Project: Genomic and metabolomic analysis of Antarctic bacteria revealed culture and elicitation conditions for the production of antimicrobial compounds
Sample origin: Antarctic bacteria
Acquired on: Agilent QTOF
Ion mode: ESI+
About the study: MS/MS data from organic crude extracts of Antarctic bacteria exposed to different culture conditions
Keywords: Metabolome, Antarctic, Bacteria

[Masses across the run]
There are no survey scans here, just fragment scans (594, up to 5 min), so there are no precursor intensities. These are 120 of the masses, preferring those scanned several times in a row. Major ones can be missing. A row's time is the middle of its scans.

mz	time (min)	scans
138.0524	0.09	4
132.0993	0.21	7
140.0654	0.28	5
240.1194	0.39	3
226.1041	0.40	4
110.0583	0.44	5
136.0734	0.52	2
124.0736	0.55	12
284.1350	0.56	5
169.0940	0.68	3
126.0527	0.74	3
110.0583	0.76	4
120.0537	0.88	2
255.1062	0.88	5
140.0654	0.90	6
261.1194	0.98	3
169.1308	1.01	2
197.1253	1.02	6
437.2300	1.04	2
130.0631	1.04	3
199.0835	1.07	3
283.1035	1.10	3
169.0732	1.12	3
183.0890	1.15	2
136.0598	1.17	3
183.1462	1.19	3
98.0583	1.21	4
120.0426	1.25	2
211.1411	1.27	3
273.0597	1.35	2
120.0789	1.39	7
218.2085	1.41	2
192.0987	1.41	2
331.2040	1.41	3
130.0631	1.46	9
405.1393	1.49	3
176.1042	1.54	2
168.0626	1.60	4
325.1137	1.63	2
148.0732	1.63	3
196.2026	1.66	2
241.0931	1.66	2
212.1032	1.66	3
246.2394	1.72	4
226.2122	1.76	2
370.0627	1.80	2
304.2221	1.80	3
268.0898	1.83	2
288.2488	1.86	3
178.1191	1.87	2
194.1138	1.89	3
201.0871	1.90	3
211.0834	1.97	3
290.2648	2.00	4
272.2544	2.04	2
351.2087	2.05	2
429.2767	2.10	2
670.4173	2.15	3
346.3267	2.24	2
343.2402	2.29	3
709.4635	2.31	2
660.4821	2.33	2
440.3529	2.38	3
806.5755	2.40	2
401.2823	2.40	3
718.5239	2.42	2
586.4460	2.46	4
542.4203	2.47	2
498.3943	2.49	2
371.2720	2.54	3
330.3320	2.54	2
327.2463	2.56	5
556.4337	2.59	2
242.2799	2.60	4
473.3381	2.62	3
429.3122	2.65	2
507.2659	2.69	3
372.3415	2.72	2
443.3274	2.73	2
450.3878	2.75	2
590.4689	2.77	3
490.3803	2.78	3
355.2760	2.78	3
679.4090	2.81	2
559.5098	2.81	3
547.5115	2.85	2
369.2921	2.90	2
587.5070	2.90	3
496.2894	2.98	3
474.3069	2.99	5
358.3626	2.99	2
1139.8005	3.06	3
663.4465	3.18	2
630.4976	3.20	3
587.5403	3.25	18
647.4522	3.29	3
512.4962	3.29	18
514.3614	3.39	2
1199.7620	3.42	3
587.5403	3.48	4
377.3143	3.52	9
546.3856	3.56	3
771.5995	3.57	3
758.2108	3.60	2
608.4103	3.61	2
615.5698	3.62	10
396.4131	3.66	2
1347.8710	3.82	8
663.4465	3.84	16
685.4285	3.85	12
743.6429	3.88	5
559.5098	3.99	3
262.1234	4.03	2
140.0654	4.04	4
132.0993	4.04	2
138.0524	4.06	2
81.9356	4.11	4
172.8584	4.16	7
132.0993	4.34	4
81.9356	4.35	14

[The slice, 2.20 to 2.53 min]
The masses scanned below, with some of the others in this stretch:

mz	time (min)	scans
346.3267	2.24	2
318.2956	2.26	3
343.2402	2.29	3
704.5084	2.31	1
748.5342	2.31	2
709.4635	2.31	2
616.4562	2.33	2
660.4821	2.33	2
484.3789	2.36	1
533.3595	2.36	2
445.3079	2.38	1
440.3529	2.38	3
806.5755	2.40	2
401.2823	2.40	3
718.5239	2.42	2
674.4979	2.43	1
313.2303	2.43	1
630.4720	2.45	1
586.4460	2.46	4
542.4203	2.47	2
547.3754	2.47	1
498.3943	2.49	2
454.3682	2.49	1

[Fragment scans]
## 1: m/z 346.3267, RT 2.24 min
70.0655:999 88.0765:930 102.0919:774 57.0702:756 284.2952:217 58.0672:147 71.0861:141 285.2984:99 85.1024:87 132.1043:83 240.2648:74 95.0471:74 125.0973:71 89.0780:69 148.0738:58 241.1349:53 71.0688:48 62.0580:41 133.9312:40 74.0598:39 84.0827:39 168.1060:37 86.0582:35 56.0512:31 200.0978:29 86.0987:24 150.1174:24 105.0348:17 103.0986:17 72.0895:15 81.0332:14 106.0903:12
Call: Ion formula probably C20H44NO3+. This scan alone may not settle the call.
Peak assignments:
  57.0702: C4H9+
  70.0655: C4H8N+
  71.0861: C5H11+
  85.1024: C6H13+
  88.0765: C4H10NO+
  102.0919: C5H12NO+
  125.0973: C8H13O+
  284.2952: C18H38NO+ loss of C2H6O2

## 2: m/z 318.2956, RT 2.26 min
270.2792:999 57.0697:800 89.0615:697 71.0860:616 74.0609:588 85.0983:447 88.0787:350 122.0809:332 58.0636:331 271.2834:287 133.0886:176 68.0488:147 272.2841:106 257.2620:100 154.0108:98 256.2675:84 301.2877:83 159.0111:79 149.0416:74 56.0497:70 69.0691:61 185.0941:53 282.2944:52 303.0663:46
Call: Ion formula probably C18H40NO3+.
Peak assignments:
  56.0497: C3H6N+
  57.0697: C4H9+
  58.0636: C3H8N+
  68.0488: C4H6N+
  69.0691: C5H9+
  71.0860: C5H11+
  74.0609: C3H8NO+
  122.0809: C4H12NO3+
  270.2792: C17H36NO+ loss of CH4O2

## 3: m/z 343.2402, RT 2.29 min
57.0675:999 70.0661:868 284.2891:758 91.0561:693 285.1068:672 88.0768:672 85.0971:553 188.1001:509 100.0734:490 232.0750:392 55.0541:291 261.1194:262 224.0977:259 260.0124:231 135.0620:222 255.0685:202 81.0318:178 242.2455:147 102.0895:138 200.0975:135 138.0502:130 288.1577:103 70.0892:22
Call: Fragments with one fitting formula: 88.0768 C4H10NO+, 70.0661 C4H8N+, 55.0541 C4H7+. Possible markers: 70.0661 (proline immonium). No formula scored well. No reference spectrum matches.

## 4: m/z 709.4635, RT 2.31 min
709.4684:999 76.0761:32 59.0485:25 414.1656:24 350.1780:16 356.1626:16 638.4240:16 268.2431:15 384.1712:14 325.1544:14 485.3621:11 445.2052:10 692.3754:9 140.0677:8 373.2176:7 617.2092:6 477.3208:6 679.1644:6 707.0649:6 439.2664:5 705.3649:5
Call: Ion formula probably C34H70NaO13+. This ion alone may not settle the call.

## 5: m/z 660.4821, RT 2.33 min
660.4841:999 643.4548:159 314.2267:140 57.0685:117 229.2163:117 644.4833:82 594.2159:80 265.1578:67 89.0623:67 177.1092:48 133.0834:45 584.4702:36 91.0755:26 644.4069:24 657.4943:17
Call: Ion formula probably C32H70NO12+. This scan alone may not settle the call.

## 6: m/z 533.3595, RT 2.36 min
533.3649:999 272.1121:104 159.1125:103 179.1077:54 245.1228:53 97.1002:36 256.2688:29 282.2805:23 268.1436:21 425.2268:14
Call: [M+Na]+ of C26H54O9; a weak lead is CCCCCCCCCCOCCOCCOCCOCCOCCOCCOCCOCCO or something close to it. Likely class: Organooxygen compounds. This ion alone may not settle the call.
Peak assignments:
  97.1002: C7H13+
  179.1077: C11H15O2+
  533.3649: C26H54NaO9+ precursor

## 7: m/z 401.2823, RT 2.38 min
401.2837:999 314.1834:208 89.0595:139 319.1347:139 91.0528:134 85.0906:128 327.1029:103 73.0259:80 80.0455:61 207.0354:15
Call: The ion is C20H42NaO6+. This ion alone may not settle the call.

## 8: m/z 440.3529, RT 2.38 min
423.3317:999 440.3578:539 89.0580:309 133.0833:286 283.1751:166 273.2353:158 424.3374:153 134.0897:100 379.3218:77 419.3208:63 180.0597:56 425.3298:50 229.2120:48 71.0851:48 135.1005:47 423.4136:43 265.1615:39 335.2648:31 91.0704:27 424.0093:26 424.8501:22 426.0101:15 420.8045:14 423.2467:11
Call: Likely formula C22H46O7 ([M+NH4]+, ion C22H50NO7+). Likely class: Organooxygen compounds. This scan alone may not settle the call.
Possible structures for C22H46O7 [M+NH4]+ (probability):
  CCCCCCCCCCOCCOCCOCCOCCOCCOCCO: 41%
  CC(C)CCCCCCCOCCOCCOCCOCCOCCOCCO: 5%
  not listed: 54%
Peak assignments:
  71.0851: C5H11+
  89.0580: C4H9O2+
  135.1005: C6H15O3+
  283.1751: C12H27O7+
  423.3317: C22H47O7+ loss of NH3
  440.3578: C22H50NO7+ precursor

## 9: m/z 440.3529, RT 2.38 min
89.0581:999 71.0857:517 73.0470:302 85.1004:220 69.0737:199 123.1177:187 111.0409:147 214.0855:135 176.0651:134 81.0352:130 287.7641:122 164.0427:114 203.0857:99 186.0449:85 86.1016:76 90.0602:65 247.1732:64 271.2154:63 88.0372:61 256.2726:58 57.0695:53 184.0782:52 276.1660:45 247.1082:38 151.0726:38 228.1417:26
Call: Likely formula C22H46O7 ([M+NH4]+, ion C22H50NO7+). Likely class: Organooxygen compounds. This scan alone may not settle the call.
Possible structures for C22H46O7 [M+NH4]+ (probability):
  CCCCCCCCCCOCCOCCOCCOCCOCCOCCO: 41%
  CC(C)CCCCCCCOCCOCCOCCOCCOCCOCCO: 5%
  not listed: 54%
Peak assignments:
  57.0695: C4H9+
  71.0857: C5H11+
  85.1004: C6H13+
  89.0581: C4H9O2+
  123.1177: C9H15+

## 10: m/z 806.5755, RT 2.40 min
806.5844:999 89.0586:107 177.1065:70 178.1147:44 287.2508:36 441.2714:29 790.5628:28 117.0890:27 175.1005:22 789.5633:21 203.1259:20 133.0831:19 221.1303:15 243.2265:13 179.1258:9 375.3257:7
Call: Ion formula probably C39H84NO15+. This scan alone may not settle the call.

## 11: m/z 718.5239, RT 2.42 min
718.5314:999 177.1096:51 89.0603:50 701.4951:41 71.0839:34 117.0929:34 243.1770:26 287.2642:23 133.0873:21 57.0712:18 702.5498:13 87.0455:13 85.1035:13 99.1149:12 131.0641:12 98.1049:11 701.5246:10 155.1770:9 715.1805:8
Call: Ion formula probably C35H76NO13+.

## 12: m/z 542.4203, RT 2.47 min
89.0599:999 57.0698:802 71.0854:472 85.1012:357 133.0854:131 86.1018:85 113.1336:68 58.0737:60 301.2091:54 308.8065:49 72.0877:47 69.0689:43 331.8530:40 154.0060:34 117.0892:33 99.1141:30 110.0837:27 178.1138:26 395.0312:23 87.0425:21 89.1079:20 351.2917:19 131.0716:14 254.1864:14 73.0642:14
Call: [M+NH4]+ of C27H56O9; a weak lead is CCCCCCCCCCCOCCOCCOCCOCCOCCOCCOCCOCCO or something close to it. Likely class: Organooxygen compounds.
Peak assignments:
  57.0698: C4H9+
  69.0689: C5H9+
  71.0854: C5H11+
  85.1012: C6H13+
  89.0599: C4H9O2+
  113.1336: C8H17+
  133.0854: C6H13O3+

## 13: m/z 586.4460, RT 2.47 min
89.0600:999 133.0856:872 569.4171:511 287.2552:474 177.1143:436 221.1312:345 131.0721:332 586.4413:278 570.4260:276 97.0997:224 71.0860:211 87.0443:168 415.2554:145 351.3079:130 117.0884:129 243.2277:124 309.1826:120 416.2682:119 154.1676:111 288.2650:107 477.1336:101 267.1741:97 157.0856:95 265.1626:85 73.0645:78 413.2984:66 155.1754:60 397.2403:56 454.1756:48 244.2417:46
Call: Ion formula probably C29H64NO10+.
Peak assignments:
  71.0860: C5H11+
  73.0645: C4H9O+
  87.0443: C4H7O2+
  89.0600: C4H9O2+
  97.0997: C7H13+
  133.0856: C6H13O3+
  157.0856: C8H13O3+
  221.1312: C17H17+
  265.1626: C12H25O6+
  267.1741: C19H23O+
  287.2552: C17H35O3+
  415.2554: C18H39O10+

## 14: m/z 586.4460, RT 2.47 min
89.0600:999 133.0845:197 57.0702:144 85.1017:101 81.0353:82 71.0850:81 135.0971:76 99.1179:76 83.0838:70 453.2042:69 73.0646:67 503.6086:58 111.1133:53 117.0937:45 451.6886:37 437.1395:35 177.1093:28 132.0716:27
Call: [M+NH4]+ of C29H60O10; a weak lead is CCCCCCCCCCCOCCOCCOCCOCCOCCOCCOCCOCCOCCO or something close to it. Likely class: Organooxygen compounds.
Peak assignments:
  57.0702: C4H9+
  71.0850: C5H11+
  73.0646: C4H9O+
  83.0838: C6H11+
  85.1017: C6H13+
  89.0600: C4H9O2+
  99.1179: C7H15+
  133.0845: C6H13O3+

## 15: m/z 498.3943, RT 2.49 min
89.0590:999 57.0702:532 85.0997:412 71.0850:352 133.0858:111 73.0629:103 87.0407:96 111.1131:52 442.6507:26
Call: [M+NH4]+ of C25H52O8; a weak lead is CCCCCCCCCCCOCCOCCOCCOCCOCCOCCOCCO or something close to it. Likely class: Organooxygen compounds.
Peak assignments:
  57.0702: C4H9+
  71.0850: C5H11+
  85.0997: C6H13+
  89.0590: C4H9O2+
  133.0858: C6H13O3+

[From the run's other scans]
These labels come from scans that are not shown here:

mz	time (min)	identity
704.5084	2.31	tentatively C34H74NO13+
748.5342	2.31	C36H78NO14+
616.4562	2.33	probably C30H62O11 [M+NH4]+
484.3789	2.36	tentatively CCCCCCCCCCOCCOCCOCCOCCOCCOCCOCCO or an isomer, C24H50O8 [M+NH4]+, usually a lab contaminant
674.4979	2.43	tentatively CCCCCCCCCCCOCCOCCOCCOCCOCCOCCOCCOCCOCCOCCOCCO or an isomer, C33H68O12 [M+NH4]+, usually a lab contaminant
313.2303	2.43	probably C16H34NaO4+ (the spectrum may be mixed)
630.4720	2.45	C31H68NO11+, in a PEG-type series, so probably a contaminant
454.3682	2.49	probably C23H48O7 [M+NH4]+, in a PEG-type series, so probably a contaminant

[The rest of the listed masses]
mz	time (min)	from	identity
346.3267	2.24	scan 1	tentatively C20H44NO3+
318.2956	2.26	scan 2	tentatively C18H40NO3+
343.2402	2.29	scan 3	no label
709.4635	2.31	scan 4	tentatively C34H70NaO13+
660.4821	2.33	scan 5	tentatively C32H70NO12+
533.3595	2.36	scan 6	tentatively CCCCCCCCCCOCCOCCOCCOCCOCCOCCOCCOCCO or an isomer, C26H54O9 [M+Na]+, usually a lab contaminant
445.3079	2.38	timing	probably [M+Na]+ of the molecule that gives 440.3529 (C22H46O7)
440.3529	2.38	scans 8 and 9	probably C22H46O7 [M+NH4]+
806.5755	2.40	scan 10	tentatively C39H84NO15+
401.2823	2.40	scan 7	probably C20H42NaO6+
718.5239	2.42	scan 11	tentatively C35H76NO13+, in a PEG-type series, so probably a contaminant
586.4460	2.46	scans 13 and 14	tentatively CCCCCCCCCCCOCCOCCOCCOCCOCCOCCOCCOCCOCCO or an isomer, C29H60O10 [M+NH4]+, usually a lab contaminant
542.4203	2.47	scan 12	tentatively CCCCCCCCCCCOCCOCCOCCOCCOCCOCCOCCOCCO or an isomer, C27H56O9 [M+NH4]+, usually a lab contaminant
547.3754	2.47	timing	probably [M+Na]+ of the molecule that gives 542.4203 (tentatively CCCCCCCCCCCOCCOCCOCCOCCOCCOCCOCCOCCO or an isomer), usually a lab contaminant
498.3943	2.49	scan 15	tentatively CCCCCCCCCCCOCCOCCOCCOCCOCCOCCOCCO or an isomer, C25H52O8 [M+NH4]+, usually a lab contaminant

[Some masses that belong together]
- At 2.38 min, 2 masses probably come from one molecule, C22H46O7: 440.3529 [M+NH4]+ and 445.3079 [M+Na]+.
- At 2.47 min, 2 masses probably come from one molecule, tentatively CCCCCCCCCCCOCCOCCOCCOCCOCCOCCOCCOCCO or an isomer (C27H56O9), usually a lab contaminant: 542.4203 [M+NH4]+ and 547.3754 [M+Na]+.